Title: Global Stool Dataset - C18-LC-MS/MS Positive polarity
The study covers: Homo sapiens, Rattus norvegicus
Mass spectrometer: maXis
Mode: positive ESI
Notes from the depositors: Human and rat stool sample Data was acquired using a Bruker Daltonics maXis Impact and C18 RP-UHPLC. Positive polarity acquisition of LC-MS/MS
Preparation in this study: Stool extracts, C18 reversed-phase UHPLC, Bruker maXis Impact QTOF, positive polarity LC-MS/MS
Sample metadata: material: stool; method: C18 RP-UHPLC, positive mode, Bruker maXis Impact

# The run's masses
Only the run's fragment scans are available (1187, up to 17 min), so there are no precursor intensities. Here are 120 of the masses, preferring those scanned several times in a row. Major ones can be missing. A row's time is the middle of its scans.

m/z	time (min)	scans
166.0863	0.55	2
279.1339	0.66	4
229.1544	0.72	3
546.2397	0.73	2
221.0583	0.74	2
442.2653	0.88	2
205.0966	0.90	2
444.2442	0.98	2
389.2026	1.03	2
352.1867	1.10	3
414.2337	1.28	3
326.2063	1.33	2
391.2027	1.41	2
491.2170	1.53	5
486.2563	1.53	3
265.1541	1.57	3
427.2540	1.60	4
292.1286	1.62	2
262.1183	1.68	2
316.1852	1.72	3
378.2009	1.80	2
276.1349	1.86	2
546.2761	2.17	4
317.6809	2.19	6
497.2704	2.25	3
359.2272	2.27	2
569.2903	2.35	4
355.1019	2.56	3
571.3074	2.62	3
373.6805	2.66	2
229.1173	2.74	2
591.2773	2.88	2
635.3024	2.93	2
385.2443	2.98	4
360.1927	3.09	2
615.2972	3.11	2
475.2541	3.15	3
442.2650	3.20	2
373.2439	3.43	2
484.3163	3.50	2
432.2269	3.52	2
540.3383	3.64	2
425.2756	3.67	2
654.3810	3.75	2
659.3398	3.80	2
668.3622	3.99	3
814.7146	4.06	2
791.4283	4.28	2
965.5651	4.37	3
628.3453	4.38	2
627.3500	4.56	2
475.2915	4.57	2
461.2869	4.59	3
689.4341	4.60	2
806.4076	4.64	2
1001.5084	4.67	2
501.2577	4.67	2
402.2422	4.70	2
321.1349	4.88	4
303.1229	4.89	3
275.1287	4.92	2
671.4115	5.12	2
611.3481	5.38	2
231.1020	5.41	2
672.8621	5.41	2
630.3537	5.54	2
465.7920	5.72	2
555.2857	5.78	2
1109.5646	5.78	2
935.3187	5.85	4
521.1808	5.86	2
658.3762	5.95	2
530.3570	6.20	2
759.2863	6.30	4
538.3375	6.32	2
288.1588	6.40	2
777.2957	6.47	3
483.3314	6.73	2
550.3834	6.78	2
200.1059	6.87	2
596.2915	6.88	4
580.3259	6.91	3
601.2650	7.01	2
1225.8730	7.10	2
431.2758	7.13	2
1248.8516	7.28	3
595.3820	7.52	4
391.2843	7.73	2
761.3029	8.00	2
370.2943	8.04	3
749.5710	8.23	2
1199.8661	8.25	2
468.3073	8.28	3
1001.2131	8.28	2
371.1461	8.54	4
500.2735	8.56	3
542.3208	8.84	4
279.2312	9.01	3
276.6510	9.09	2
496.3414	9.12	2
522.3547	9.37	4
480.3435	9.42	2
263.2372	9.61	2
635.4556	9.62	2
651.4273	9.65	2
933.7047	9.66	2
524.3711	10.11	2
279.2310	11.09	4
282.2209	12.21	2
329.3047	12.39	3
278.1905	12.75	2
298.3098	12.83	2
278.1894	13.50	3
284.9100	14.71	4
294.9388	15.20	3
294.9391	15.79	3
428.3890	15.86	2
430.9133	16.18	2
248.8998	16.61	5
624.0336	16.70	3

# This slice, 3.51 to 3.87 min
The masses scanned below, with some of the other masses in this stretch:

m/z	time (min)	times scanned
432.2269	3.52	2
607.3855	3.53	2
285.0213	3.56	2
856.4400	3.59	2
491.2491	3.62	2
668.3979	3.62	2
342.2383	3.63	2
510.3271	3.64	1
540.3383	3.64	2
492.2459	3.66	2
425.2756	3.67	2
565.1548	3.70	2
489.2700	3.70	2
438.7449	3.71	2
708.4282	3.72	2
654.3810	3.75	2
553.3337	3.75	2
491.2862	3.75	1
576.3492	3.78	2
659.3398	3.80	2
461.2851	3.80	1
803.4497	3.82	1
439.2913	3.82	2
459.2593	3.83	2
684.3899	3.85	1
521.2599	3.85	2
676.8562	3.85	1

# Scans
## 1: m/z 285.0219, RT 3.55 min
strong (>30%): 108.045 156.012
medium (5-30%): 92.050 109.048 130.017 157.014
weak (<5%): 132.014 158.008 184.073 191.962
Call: C10H9ClN4O2S, seen as [M+H]+; assigned to Sulfachloropyridazine, Nc1ccc(S(=O)(=O)Nc2ccc(Cl)nn2)cc1.
Peak assignments: m/z 92.050 C6H6N+ | m/z 108.045 C6H6NO+ | m/z 130.017 C4H5ClN3+ | m/z 156.012 C6H6NO2S+
Structure candidates for C10H9ClN4O2S [M+H]+, most likely first: Sulfachloropyridazine, Nc1ccc(S(=O)(=O)Nc2ccc(Cl)nn2)cc1, p=0.90 | Sulfaclozine, Nc1ccc(S(=O)(=O)Nc2cncc(Cl)n2)cc1, p=0.04 | other, p=0.06

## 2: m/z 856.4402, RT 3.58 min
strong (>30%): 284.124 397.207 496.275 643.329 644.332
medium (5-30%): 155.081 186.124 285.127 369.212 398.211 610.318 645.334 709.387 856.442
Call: Likely formula C37H61N9O14 ([M+H]+, ion C37H62N9O14+). Class: Carboxylic acids and derivatives.
Peak assignments: m/z 155.081 C7H11N2O2+ | m/z 186.124 C8H16N3O2+ | m/z 856.442 C37H62N9O14+ precursor
Structure candidates for C37H61N9O14 [M+H]+, most likely first: CCC(C)C(NC(=O)C(CCC(=O)O)NC(=O)CNC(=O)C1CCCN1C(=O)C(NC(=O)C(N)CC(N)=O)C(C)C)C(=O)NC(C(=O)NC(CCC(=O)O)C(=O)O)C(C)C (in silico), p=0.07 | CC(C)CC(NC(=O)C(CCC(=O)O)NC(=O)CNC(=O)C1CCCN1C(=O)C(NC(=O)C(N)CC(N)=O)C(C)C)C(=O)NC(C(=O)NC(CCC(=O)O)C(=O)O)C(C)C (in silico), p=0.04 | other, p=0.89

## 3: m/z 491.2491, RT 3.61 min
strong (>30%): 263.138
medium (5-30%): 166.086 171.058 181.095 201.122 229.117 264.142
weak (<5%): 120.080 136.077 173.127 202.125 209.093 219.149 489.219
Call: Likely formula C24H34N4O7 ([M+H]+, ion C24H35N4O7+). Class: Carboxylic acids and derivatives.
Peak assignments: m/z 166.086 C9H12NO2+ | m/z 173.127 C8H17N2O2+ | m/z 201.122 C9H17N2O3+ | m/z 229.117 C10H17N2O4+ | m/z 263.138 C14H19N2O3+
Structure candidates for C24H34N4O7 [M+H]+, most likely first: CCC(C)C(NC(=O)C(N)CC(=O)O)C(=O)N1CCCC1C(=O)NC(Cc1ccccc1)C(=O)O, p=0.14 | CC(C)C(NC(=O)C(N)CCC(=O)O)C(=O)N1CCCC1C(=O)NC(Cc1ccccc1)C(=O)O (in silico), p=0.12 | other, p=0.74

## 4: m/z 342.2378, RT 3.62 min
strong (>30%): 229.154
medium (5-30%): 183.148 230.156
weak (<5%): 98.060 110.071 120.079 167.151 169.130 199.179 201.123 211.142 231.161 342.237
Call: diprotin A, CCC(C)C(N)C(=O)N1CCCC1C(=O)NC(C(=O)O)C(C)CC or a close isomer (C17H31N3O4, [M+H]+).
Peak assignments: m/z 183.148 C10H19N2O+ | m/z 211.142 C11H19N2O2+ | m/z 229.154 C11H21N2O3+ | m/z 342.237 C17H32N3O4+ precursor
Structure candidates for C17H31N3O4 [M+H]+, most likely first: diprotin A, CCC(C)C(N)C(=O)N1CCCC1C(=O)NC(C(=O)O)C(C)CC, p=0.39 | Ile-Pro-Leu, CCC(C)C(N)C(=O)N1CCCC1C(=O)NC(CC(C)C)C(=O)O, p=0.06 | Leu-Pro-Ile, CCC(C)C(NC(=O)C1CCCN1C(=O)C(N)CC(C)C)C(=O)O, p=0.05 | other, p=0.50

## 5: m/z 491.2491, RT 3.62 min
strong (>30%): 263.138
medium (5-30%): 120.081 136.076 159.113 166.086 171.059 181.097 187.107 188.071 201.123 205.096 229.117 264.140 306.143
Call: Tentative composition C24H35N4O7+.
Peak assignments: m/z 120.081 C8H10N+ | m/z 136.076 C8H10NO+ | m/z 159.113 C7H15N2O2+ | m/z 166.086 C9H12NO2+ | m/z 181.097 C9H13N2O2+ | m/z 187.107 C8H15N2O3+ | m/z 188.071 C11H10NO2+ | m/z 201.123 C9H17N2O3+ | m/z 205.096 C11H13N2O2+ | m/z 229.117 C10H17N2O4+ | m/z 263.138 C14H19N2O3+ | m/z 306.143 C15H20N3O4+
Structure candidates for C24H34N4O7 [M+H]+, most likely first: CCC(C)C(NC(=O)C(N)CC(=O)O)C(=O)N1CCCC1C(=O)NC(Cc1ccccc1)C(=O)O, p=0.16 | CC(C)C(NC(=O)C(N)CCC(=O)O)C(=O)NC(Cc1ccccc1)C(=O)N1CCCC1C(=O)O (in silico), p=0.03 | other, p=0.81

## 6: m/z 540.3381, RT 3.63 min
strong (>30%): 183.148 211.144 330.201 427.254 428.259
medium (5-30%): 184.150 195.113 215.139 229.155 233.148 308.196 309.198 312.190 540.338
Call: Likely formula C26H45N5O7 ([M+H]+, ion C26H46N5O7+). Class: Polypeptides.
Peak assignments: m/z 183.148 C10H19N2O+ | m/z 195.113 C10H15N2O2+ | m/z 211.144 C11H19N2O2+ | m/z 215.139 C10H19N2O3+ | m/z 229.155 C11H21N2O3+ | m/z 233.148 C10H21N2O4+ | m/z 308.196 C16H26N3O3+ | m/z 312.190 C15H26N3O4+ | m/z 330.201 C15H28N3O5+ | m/z 427.254 C20H35N4O6+ | m/z 540.338 C26H46N5O7+ precursor
Structure candidates for C26H45N5O7 [M+H]+, most likely first: CCC(C)C(N)C(=O)N1CCCC1C(=O)N1CCCC1C(=O)NC(CC(C)C)C(=O)NC(C(=O)O)C(C)O, p=0.46 | CCC(C)C(N)C(=O)N1CCCC1C(=O)N1CCCC1C(=O)NC(C(=O)NC(C(=O)O)C(C)O)C(C)CC (in silico), p=0.04 | CC(C)CC(N)C(=O)N1CCCC1C(=O)N1CCCC1C(=O)NC(CC(C)C)C(=O)NC(C(=O)O)C(C)O (in silico), p=0.03 | other, p=0.47

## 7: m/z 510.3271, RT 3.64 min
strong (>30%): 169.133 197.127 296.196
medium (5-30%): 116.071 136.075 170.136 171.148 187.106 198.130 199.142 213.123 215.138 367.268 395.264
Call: Likely formula C25H43N5O6 ([M+H]+, ion C25H44N5O6+).
Peak assignments: m/z 116.071 C5H10NO2+ | m/z 136.075 C8H10NO+ | m/z 169.133 C9H17N2O+ | m/z 171.148 C9H19N2O+ | m/z 197.127 C10H17N2O2+ | m/z 213.123 C10H17N2O3+ | m/z 215.138 C10H19N2O3+ | m/z 296.196 C15H26N3O3+ | m/z 367.268 C19H35N4O3+ | m/z 395.264 C20H35N4O4+
Structure candidates for C25H43N5O6 [M+H]+, most likely first: CC(C)C(NC(=O)C1CCCN1)C(=O)NC(C(=O)NC(C(=O)N1CCCC1C(=O)O)C(C)C)C(C)C (in silico), p=0.16 | CC(C)C(N)C(=O)NC(C(=O)N1CCCC1C(=O)NC(C(=O)N1CCCC1C(=O)O)C(C)C)C(C)C, p=0.08 | CC(C)C(N)C(=O)NC(C(=O)NC(C(=O)N1CCCC1C(=O)N1CCCC1C(=O)O)C(C)C)C(C)C, p=0.07 | other, p=0.69

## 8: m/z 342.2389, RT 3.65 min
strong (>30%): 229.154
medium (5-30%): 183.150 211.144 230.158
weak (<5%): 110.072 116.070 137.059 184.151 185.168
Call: diprotin A, CCC(C)C(N)C(=O)N1CCCC1C(=O)NC(C(=O)O)C(C)CC or a close isomer (C17H31N3O4, [M+H]+).
Peak assignments: m/z 183.150 C10H19N2O+ | m/z 211.144 C11H19N2O2+ | m/z 229.154 C11H21N2O3+
Structure candidates for C17H31N3O4 [M+H]+, most likely first: diprotin A, CCC(C)C(N)C(=O)N1CCCC1C(=O)NC(C(=O)O)C(C)CC, p=0.39 | Ile-Pro-Leu, CCC(C)C(N)C(=O)N1CCCC1C(=O)NC(CC(C)C)C(=O)O, p=0.06 | Leu-Pro-Ile, CCC(C)C(NC(=O)C1CCCN1C(=O)C(N)CC(C)C)C(=O)O, p=0.05 | other, p=0.50

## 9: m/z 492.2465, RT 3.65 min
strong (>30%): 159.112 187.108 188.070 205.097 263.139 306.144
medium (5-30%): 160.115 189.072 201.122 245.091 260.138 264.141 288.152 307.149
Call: Likely formula C23H33N5O7 ([M+H]+, ion C23H34N5O7+).
Peak assignments: m/z 159.112 C7H15N2O2+ | m/z 187.108 C8H15N2O3+ | m/z 188.070 C11H10NO2+ | m/z 205.097 C11H13N2O2+ | m/z 245.091 C13H13N2O3+ | m/z 260.138 C14H18N3O2+ | m/z 263.139 C14H19N2O3+ | m/z 288.152 C7H22N5O7+ | m/z 306.144 C15H20N3O4+
Structure candidates for C23H33N5O7 [M+H]+, most likely first: CC(C)C(NC(=O)C(N)CO)C(=O)NC(C(=O)NC(Cc1c[nH]c2ccccc12)C(=O)O)C(C)O (in silico), p=0.21 | other, p=0.79

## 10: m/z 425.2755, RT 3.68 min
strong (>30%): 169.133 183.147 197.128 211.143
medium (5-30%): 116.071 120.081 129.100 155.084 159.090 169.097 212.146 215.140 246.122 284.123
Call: Tentative composition C21H37N4O5+.
Peak assignments: m/z 116.071 C5H10NO2+ | m/z 120.081 C8H10N+ | m/z 155.084 C12H11+ | m/z 169.097 C8H13N2O2+ | m/z 169.133 C9H17N2O+ | m/z 197.128 C10H17N2O2+ | m/z 211.143 C11H19N2O2+ | m/z 215.140 C13H17N3+• | m/z 284.123 C12H18N3O5+

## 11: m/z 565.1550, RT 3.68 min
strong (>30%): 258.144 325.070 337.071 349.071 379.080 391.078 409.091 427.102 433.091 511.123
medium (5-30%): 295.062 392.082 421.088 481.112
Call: Losses from the precursor: 3 H2O to 511.123. Formula: undetermined. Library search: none.

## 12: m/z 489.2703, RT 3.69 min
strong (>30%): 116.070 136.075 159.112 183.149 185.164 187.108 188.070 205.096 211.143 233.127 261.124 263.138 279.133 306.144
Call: Tentative composition C25H37N4O6+.
Peak assignments: m/z 116.070 C5H10NO2+ | m/z 136.075 C8H10NO+ | m/z 159.112 C7H15N2O2+ | m/z 183.149 C10H19N2O+ | m/z 185.164 C10H21N2O+ | m/z 187.108 C8H15N2O3+ | m/z 188.070 C11H10NO2+ | m/z 205.096 C11H13N2O2+ | m/z 211.143 C11H19N2O2+ | m/z 233.127 C13H17N2O2+ | m/z 261.124 C14H17N2O3+ | m/z 263.138 C14H19N2O3+ | m/z 279.133 C14H19N2O4+ | m/z 306.144 C15H20N3O4+
Structure candidates for C25H36N4O6 [M+H]+, most likely first: CC(C)CC(N)C(=O)N1CCCC1C(=O)NC(Cc1ccc(O)cc1)C(=O)N1CCCC1C(=O)O, p=0.18 | CCC(C)C(N)C(=O)N1CCCC1C(=O)NC(Cc1ccc(O)cc1)C(=O)N1CCCC1C(=O)O (in silico), p=0.06 | other, p=0.76

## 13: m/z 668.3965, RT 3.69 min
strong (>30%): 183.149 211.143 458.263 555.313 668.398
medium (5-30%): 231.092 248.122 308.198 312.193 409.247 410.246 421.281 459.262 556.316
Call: [M+H]+ of C31H53N7O9; a weak lead is CCC(C)C(N)C(=O)N1CCCC1C(=O)N1CCCC1C(=O)NC(CC(C)C)C(=O)NC(C(=O)NC(CCC(N)=O)C(=O)O)C(C)O or something close to it. Class: Polypeptides.
Peak assignments: m/z 183.149 C10H19N2O+ | m/z 211.143 C11H19N2O2+ | m/z 409.247 C22H35NO6+• | m/z 410.246 C17H36N3O8+ | m/z 668.398 C31H54N7O9+ precursor
Structure candidates for C31H53N7O9 [M+H]+, most likely first: CCC(C)C(N)C(=O)N1CCCC1C(=O)N1CCCC1C(=O)NC(CC(C)C)C(=O)NC(C(=O)NC(CCC(N)=O)C(=O)O)C(C)O, p=0.37 | CCC(C)C(N)C(=O)N1CCCC1C(=O)N1CCCC1C(=O)NC(C(=O)NC(C(=O)NC(CCC(N)=O)C(=O)O)C(C)O)C(C)CC (in silico), p=0.03 | other, p=0.60

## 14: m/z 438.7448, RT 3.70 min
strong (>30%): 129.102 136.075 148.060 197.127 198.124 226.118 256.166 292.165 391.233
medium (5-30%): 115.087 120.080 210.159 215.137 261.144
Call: Small ions: 115.087 C5H11N2O+. Formula: undetermined. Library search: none.

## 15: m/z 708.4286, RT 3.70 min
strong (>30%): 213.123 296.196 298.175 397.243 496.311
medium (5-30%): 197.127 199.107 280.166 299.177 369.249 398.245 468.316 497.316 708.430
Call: [M+H]+ of C34H57N7O9; probably CC(C)C(NC(=O)C(NC(=O)C1CCCN1C(=O)C(N)C(C)O)C(C)C)C(=O)NC(C(=O)N1CCCC1C(=O)N1CCCC1C(=O)O)C(C)C or a near isomer. Class: Polypeptides.
Peak assignments: m/z 199.107 C9H15N2O3+ | m/z 213.123 C10H17N2O3+ | m/z 280.166 C14H22N3O3+ | m/z 296.196 C15H26N3O3+ | m/z 496.311 C24H42N5O6+ | m/z 708.430 C34H58N7O9+ precursor

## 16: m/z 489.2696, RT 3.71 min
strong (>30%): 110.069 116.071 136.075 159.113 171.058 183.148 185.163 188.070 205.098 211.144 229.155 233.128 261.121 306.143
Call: Tentative composition C25H37N4O6+.
Peak assignments: m/z 116.071 C5H10NO2+ | m/z 136.075 C8H10NO+ | m/z 159.113 C7H15N2O2+ | m/z 183.148 C10H19N2O+ | m/z 188.070 C11H10NO2+ | m/z 205.098 C11H13N2O2+ | m/z 211.144 C11H19N2O2+ | m/z 229.155 C11H21N2O3+ | m/z 233.128 C13H17N2O2+ | m/z 261.121 C14H17N2O3+ | m/z 306.143 C15H20N3O4+
Structure candidates for C25H36N4O6 [M+H]+, most likely first: CC(C)CC(N)C(=O)N1CCCC1C(=O)NC(Cc1ccc(O)cc1)C(=O)N1CCCC1C(=O)O, p=0.18 | CCC(C)C(N)C(=O)N1CCCC1C(=O)NC(Cc1ccc(O)cc1)C(=O)N1CCCC1C(=O)O (in silico), p=0.06 | other, p=0.76

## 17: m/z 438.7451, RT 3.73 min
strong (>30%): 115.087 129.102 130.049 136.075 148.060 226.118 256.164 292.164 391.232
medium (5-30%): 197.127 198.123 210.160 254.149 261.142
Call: Small ions: 115.087 C5H11N2O+. Formula: undetermined. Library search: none.

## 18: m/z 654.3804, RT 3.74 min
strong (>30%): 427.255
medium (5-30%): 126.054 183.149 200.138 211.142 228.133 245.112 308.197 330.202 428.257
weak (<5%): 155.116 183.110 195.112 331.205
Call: [M+H]+ of C30H51N7O9; a weak lead is CCC(C)C(NC(=O)C(N)CC(N)=O)C(=O)N1CCCC1C(=O)N1CCCC1C(=O)NC(CC(C)C)C(=O)NC(C(=O)O)C(C)O or something close to it.
Peak assignments: m/z 126.054 C6H8NO2+ | m/z 183.149 C10H19N2O+ | m/z 195.112 C10H15N2O2+ | m/z 200.138 C9H18N3O2+ | m/z 228.133 C10H18N3O3+ | m/z 245.112 C10H17N2O5+ | m/z 308.197 C16H26N3O3+ | m/z 427.255 C20H35N4O6+
Structure candidates for C30H51N7O9 [M+H]+, most likely first: CCC(C)C(NC(=O)C(N)CC(N)=O)C(=O)N1CCCC1C(=O)N1CCCC1C(=O)NC(CC(C)C)C(=O)NC(C(=O)O)C(C)O, p=0.37 | CC(C)CC(NC(=O)C1CCCN1C(=O)C1CCCN1C(=O)C(CC(C)C)NC(=O)C(N)CC(N)=O)C(=O)NC(C(=O)O)C(C)O, p=0.06 | other, p=0.57

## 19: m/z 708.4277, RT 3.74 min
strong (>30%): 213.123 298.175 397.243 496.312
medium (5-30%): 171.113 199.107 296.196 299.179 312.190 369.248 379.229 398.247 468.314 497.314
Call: [M+H]+ of C34H57N7O9; probably CC(C)C(NC(=O)C(NC(=O)C1CCCN1C(=O)C(N)C(C)O)C(C)C)C(=O)NC(C(=O)N1CCCC1C(=O)N1CCCC1C(=O)O)C(C)C or a near isomer.
Peak assignments: m/z 171.113 C8H15N2O2+ | m/z 199.107 C9H15N2O3+ | m/z 213.123 C10H17N2O3+ | m/z 296.196 C15H26N3O3+ | m/z 298.175 C14H24N3O4+ | m/z 379.229 C14H31N6O6+

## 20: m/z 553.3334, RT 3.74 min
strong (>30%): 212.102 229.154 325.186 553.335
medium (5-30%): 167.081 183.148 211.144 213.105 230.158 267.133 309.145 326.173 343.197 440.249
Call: Likely formula C26H44N6O7 ([M+H]+, ion C26H45N6O7+).
Peak assignments: m/z 167.081 C8H11N2O2+ | m/z 183.148 C10H19N2O+ | m/z 211.144 C11H19N2O2+ | m/z 212.102 C9H14N3O3+ | m/z 229.154 C11H21N2O3+ | m/z 309.145 C15H21N2O5+ | m/z 325.186 C15H25N4O4+ | m/z 343.197 C15H27N4O5+ | m/z 440.249 C20H34N5O6+ | m/z 553.335 C26H45N6O7+ precursor

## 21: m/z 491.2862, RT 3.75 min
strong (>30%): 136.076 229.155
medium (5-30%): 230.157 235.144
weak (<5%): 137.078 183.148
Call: The ion is C25H39N4O6+. Class: Carboxylic acids and derivatives.
Peak assignments: m/z 136.076 C8H10NO+ | m/z 229.155 C11H21N2O3+ | m/z 235.144 C13H19N2O2+

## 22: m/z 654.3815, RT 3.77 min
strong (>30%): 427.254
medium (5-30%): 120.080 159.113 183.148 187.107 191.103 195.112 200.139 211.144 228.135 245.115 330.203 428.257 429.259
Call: [M+H]+ of C30H51N7O9; a weak lead is CCC(C)C(NC(=O)C(N)CC(N)=O)C(=O)N1CCCC1C(=O)N1CCCC1C(=O)NC(CC(C)C)C(=O)NC(C(=O)O)C(C)O or something close to it. Class: Polypeptides.
Peak assignments: m/z 120.080 C8H10N+ | m/z 159.113 C7H15N2O2+ | m/z 183.148 C10H19N2O+ | m/z 187.107 C8H15N2O3+ | m/z 195.112 C10H15N2O2+ | m/z 200.139 C9H18N3O2+ | m/z 211.144 C11H19N2O2+ | m/z 245.115 C11H13N6O+ | m/z 427.254 C20H35N4O6+
Structure candidates for C30H51N7O9 [M+H]+, most likely first: CCC(C)C(NC(=O)C(N)CC(N)=O)C(=O)N1CCCC1C(=O)N1CCCC1C(=O)NC(CC(C)C)C(=O)NC(C(=O)O)C(C)O, p=0.37 | CC(C)CC(NC(=O)C1CCCN1C(=O)C1CCCN1C(=O)C(CC(C)C)NC(=O)C(N)CC(N)=O)C(=O)NC(C(=O)O)C(C)O, p=0.06 | other, p=0.57

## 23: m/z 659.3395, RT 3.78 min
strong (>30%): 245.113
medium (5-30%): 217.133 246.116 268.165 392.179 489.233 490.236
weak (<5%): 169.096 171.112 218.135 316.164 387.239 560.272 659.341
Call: [M+H]+ of C32H46N6O9; probably CC(NC(=O)C(N)C(C)C)C(=O)N1CCCC1C(=O)NC(Cc1ccccc1)C(=O)N1CCCC1C(=O)NC(CCC(=O)O)C(=O)O or a near isomer. Class: Carboxylic acids and derivatives.
Peak assignments: m/z 169.096 C8H13N2O2+ | m/z 217.133 C13H17N2O+ | m/z 268.165 C13H22N3O3+ | m/z 489.233 C24H33N4O7+ | m/z 659.341 C32H47N6O9+ precursor

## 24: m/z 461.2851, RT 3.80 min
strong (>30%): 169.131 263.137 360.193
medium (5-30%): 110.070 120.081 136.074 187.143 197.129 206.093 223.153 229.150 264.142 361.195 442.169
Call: Small ions: 120.081 C8H10N+. Formula: undetermined. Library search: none.

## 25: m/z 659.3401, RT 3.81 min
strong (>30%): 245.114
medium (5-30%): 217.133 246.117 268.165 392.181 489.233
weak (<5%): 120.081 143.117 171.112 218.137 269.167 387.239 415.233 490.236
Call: [M+H]+ of C32H46N6O9; probably CC(NC(=O)C(N)C(C)C)C(=O)N1CCCC1C(=O)NC(Cc1ccccc1)C(=O)N1CCCC1C(=O)NC(CCC(=O)O)C(=O)O or a near isomer.
Peak assignments: m/z 217.133 C13H17N2O+ | m/z 268.165 C13H22N3O3+ | m/z 392.181 C19H26N3O6+ | m/z 489.233 C24H33N4O7+

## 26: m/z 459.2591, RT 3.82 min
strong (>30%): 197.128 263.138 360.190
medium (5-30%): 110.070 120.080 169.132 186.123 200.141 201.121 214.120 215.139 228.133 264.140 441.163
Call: Likely formula C24H34N4O5 ([M+H]+, ion C24H35N4O5+). Class: Polypeptides. A better scan would help confirm this.
Peak assignments: m/z 120.080 C8H10N+ | m/z 169.132 C9H17N2O+ | m/z 186.123 C8H16N3O2+ | m/z 197.128 C10H17N2O2+ | m/z 215.139 C10H19N2O3+ | m/z 228.133 C10H18N3O3+ | m/z 263.138 C14H19N2O3+ | m/z 360.190 C19H26N3O4+ (loss of C5H9NO)
Structure candidates for C24H34N4O5 [M+H]+, most likely first: CC(C)C(N)C(=O)N1CCCC1C(=O)N1CCCC1C(=O)NC(Cc1ccccc1)C(=O)O (in silico), p=0.19 | other, p=0.81

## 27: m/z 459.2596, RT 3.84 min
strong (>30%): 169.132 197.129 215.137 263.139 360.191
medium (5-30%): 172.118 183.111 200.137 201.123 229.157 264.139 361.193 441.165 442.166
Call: Tentative composition C24H35N4O5+.
Peak assignments: m/z 169.132 C9H17N2O+ | m/z 197.129 C10H17N2O2+ | m/z 200.137 C9H18N3O2+ | m/z 201.123 C9H17N2O3+ | m/z 215.137 C10H19N2O3+ | m/z 229.157 C16H21O+ | m/z 263.139 C14H19N2O3+ | m/z 360.191 C19H26N3O4+ (loss of C5H9NO)

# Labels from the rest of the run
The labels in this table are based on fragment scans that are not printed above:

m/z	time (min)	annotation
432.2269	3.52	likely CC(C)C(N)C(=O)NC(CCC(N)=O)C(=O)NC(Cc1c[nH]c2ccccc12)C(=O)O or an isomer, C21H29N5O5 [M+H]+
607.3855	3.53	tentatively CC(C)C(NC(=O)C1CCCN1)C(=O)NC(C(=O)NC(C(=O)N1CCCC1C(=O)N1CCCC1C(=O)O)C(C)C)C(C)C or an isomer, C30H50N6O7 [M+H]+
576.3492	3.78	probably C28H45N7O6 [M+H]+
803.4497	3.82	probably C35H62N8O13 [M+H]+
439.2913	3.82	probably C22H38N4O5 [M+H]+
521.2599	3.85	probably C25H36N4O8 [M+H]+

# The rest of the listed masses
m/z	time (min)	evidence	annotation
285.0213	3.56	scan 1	Sulfachloropyridazine, C10H9ClN4O2S [M+H]+, often an added standard
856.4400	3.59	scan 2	probably C37H61N9O14 [M+H]+
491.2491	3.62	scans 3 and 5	probably C24H34N4O7 [M+H]+
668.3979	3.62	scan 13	tentatively CCC(C)C(N)C(=O)N1CCCC1C(=O)N1CCCC1C(=O)NC(CC(C)C)C(=O)NC(C(=O)NC(CCC(N)=O)C(=O)O)C(C)O or an isomer, C31H53N7O9 [M+H]+
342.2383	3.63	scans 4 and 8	diprotin A or an isomer, C17H31N3O4 [M+H]+
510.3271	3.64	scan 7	probably C25H43N5O6 [M+H]+
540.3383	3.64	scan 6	probably C26H45N5O7 [M+H]+
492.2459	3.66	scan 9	probably C23H33N5O7 [M+H]+
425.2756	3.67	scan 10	tentatively C21H37N4O5+
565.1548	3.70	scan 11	unassigned
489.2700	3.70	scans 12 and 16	tentatively C25H37N4O6+
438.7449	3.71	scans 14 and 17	unassigned
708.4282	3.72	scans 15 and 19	likely CC(C)C(NC(=O)C(NC(=O)C1CCCN1C(=O)C(N)C(C)O)C(C)C)C(=O)NC(C(=O)N1CCCC1C(=O)N1CCCC1C(=O)O)C(C)C or an isomer, C34H57N7O9 [M+H]+
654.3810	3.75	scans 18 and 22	tentatively CCC(C)C(NC(=O)C(N)CC(N)=O)C(=O)N1CCCC1C(=O)N1CCCC1C(=O)NC(CC(C)C)C(=O)NC(C(=O)O)C(C)O or an isomer, C30H51N7O9 [M+H]+
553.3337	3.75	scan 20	probably C26H44N6O7 [M+H]+
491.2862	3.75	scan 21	C25H39N4O6+
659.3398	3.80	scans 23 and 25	likely CC(NC(=O)C(N)C(C)C)C(=O)N1CCCC1C(=O)NC(Cc1ccccc1)C(=O)N1CCCC1C(=O)NC(CCC(=O)O)C(=O)O or an isomer, C32H46N6O9 [M+H]+
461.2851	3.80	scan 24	unassigned
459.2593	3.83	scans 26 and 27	probably C24H34N4O5 [M+H]+
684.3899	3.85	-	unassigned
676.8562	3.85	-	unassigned